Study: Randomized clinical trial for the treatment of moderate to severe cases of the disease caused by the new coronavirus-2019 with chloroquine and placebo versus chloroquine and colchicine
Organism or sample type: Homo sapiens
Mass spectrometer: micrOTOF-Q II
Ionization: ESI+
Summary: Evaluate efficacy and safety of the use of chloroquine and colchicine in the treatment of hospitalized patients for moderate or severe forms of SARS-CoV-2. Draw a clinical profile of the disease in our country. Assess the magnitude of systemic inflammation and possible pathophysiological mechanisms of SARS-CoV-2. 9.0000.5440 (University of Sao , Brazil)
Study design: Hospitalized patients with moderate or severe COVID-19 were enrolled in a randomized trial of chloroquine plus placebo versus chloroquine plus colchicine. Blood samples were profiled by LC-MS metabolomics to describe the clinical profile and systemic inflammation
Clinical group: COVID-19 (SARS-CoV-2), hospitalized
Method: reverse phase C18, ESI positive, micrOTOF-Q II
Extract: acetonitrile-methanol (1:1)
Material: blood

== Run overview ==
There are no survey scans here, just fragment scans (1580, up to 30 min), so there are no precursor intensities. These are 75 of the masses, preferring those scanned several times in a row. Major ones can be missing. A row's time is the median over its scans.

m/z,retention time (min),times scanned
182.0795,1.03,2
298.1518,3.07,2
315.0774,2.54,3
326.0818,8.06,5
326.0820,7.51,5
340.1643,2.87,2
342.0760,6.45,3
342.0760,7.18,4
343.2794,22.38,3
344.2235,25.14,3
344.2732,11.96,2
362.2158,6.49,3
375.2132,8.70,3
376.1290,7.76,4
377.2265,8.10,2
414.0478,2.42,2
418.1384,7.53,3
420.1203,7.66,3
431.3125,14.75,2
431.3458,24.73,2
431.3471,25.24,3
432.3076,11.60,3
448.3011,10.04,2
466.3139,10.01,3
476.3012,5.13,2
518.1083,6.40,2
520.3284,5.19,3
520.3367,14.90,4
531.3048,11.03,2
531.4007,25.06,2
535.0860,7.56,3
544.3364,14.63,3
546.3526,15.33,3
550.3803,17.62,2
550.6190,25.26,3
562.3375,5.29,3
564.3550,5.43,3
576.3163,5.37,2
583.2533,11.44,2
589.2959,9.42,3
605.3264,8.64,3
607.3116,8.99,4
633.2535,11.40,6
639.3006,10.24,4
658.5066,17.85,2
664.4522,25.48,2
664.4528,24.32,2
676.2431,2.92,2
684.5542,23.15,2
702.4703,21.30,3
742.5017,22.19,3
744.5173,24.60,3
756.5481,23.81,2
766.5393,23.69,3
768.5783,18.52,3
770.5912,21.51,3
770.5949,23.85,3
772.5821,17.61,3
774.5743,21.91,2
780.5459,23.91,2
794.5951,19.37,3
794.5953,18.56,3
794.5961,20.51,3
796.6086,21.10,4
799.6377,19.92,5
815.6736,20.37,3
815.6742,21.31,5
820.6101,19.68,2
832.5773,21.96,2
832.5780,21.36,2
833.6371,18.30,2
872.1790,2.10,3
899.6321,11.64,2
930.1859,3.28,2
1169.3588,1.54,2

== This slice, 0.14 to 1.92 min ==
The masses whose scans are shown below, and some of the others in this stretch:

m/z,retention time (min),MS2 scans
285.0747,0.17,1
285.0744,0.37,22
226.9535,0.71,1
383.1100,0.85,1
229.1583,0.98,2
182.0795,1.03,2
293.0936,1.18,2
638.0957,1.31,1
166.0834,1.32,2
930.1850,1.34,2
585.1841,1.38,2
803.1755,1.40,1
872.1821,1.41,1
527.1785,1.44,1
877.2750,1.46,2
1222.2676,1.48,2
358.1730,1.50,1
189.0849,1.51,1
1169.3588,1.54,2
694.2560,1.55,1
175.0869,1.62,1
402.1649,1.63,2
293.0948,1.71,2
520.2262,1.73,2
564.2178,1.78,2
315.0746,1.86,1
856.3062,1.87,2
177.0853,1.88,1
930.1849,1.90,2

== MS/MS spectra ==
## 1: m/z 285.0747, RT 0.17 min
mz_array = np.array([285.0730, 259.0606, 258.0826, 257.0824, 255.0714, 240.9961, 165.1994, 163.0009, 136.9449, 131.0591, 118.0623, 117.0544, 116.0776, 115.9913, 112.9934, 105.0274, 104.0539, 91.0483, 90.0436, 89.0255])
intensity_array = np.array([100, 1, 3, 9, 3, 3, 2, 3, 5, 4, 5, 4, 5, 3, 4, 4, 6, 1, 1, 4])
Tentative composition C16H13O5+.

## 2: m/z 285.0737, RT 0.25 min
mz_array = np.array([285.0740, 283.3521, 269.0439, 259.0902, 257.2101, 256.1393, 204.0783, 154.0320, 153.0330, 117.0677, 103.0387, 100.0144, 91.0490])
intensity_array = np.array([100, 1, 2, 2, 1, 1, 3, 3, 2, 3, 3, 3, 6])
Precursor loses C5H8O4 to 153.0330. Small ions: 103.0387 C4H7O3+.

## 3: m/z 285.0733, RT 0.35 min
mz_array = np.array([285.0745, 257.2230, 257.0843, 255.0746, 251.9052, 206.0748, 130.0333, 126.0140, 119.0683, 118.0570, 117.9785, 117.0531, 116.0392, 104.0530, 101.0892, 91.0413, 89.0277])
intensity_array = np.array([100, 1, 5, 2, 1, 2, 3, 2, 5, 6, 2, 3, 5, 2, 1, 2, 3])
Small ions: 119.0683 C5H11O3+, 117.0531 C5H9O3+.

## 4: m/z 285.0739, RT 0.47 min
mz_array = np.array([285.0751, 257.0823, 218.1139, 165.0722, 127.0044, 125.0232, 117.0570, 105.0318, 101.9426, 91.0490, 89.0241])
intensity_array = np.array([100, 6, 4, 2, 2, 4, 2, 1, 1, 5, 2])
Tentative composition C16H13O5+.

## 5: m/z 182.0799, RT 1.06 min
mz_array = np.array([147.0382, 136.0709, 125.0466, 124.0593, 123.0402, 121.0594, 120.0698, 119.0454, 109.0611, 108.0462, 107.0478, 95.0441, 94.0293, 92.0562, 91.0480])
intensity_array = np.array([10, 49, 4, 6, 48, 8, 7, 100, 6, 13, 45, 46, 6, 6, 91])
Composition C9H12NO3+; not identified further. Some main peaks are unassigned, so the spectrum may be mixed.

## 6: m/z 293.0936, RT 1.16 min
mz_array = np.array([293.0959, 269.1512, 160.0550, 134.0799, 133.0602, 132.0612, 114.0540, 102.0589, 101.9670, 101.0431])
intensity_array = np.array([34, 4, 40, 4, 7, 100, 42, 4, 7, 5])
Tentative composition C10H17N2O8+. A better scan would help confirm this. Some main peaks are unassigned, so the spectrum may be mixed.

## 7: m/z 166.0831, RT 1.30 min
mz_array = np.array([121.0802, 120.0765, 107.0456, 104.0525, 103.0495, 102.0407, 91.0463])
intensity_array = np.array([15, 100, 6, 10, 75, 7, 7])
Formula candidates: C4H12N3O4+, score 0.17.

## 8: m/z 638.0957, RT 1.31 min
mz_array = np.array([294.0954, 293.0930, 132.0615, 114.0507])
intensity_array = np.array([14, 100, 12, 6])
Formula candidates: C30H24NO13S+, score 0.12.

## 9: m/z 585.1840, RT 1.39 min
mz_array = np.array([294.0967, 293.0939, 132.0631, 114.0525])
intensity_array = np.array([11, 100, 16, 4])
Composition C20H33N4O16+; not identified further. Confidence 0.98. Likely class: Carboxylic acids and derivatives.

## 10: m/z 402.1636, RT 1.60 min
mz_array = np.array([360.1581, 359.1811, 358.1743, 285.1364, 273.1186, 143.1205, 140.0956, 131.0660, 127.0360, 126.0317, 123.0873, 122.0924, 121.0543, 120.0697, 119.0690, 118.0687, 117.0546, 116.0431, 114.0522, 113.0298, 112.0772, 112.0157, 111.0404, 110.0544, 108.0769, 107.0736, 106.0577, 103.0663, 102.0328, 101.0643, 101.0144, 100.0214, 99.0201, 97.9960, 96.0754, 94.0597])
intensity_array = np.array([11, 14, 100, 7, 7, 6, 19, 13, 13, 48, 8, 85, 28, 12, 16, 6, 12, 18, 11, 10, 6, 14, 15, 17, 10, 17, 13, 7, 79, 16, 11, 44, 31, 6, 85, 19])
Precursor loses CO2 to 358.1743. Small ions: 119.0690 C5H11O3+.

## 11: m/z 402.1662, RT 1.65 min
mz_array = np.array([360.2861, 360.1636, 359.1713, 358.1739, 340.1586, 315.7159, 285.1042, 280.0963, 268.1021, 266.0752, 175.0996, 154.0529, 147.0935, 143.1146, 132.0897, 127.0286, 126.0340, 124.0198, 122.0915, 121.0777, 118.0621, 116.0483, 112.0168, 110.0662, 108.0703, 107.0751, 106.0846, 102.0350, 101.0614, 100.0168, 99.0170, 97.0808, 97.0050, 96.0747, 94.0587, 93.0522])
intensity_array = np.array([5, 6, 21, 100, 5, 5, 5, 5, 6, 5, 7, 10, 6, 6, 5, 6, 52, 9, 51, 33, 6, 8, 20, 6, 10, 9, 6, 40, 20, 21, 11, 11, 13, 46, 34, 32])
Precursor loses CO2 to 358.1739. Small ions: 106.0846 C4H12NO2+, 99.0170 C3H3N2O2+.

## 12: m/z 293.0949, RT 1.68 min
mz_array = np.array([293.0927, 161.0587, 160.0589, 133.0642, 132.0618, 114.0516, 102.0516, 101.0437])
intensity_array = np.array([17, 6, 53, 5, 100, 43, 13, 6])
Composition C10H17N2O8+; not identified further. A better scan would help confirm this.

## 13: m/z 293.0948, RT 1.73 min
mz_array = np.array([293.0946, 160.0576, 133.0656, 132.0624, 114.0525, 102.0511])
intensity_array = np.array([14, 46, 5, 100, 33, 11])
Composition C10H17N2O8+; not identified further. A better scan would help confirm this.

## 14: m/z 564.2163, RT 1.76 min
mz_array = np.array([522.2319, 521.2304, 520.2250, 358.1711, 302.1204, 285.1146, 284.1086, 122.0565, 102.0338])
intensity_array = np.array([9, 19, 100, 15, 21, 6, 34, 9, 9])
Precursor loses CO2 to 520.2250. Small ions: 102.0338 C7H4N+.

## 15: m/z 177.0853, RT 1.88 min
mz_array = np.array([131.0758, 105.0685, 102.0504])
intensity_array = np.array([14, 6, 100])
Tentative composition C6H13N2O4+. Some main peaks are unassigned, so the spectrum may be mixed.

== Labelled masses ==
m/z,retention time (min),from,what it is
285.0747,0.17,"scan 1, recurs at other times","tentatively C16H13O5+ (perhaps background, or a peak's tail)"
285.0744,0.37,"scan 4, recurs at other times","tentatively C16H13O5+ (perhaps background, or a peak's tail)"
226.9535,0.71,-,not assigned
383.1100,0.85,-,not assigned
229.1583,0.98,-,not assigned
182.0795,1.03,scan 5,probably C9H12NO3+ (the spectrum may be mixed)
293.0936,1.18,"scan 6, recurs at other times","tentatively C10H17N2O8+ (the spectrum may be mixed) (perhaps background, or a peak's tail)"
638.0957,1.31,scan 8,not assigned
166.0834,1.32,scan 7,not assigned
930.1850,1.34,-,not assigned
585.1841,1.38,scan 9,C20H33N4O16+
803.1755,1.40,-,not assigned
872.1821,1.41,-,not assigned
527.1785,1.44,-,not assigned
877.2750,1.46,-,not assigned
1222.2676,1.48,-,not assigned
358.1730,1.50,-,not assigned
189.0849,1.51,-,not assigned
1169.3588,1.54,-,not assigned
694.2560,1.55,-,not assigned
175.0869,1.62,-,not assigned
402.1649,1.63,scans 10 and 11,not assigned
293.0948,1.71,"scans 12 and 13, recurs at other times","probably C10H17N2O8+ (perhaps background, or a peak's tail)"
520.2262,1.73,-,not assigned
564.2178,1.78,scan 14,not assigned
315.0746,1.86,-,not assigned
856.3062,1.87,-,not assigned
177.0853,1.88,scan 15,tentatively C6H13N2O4+ (the spectrum may be mixed)
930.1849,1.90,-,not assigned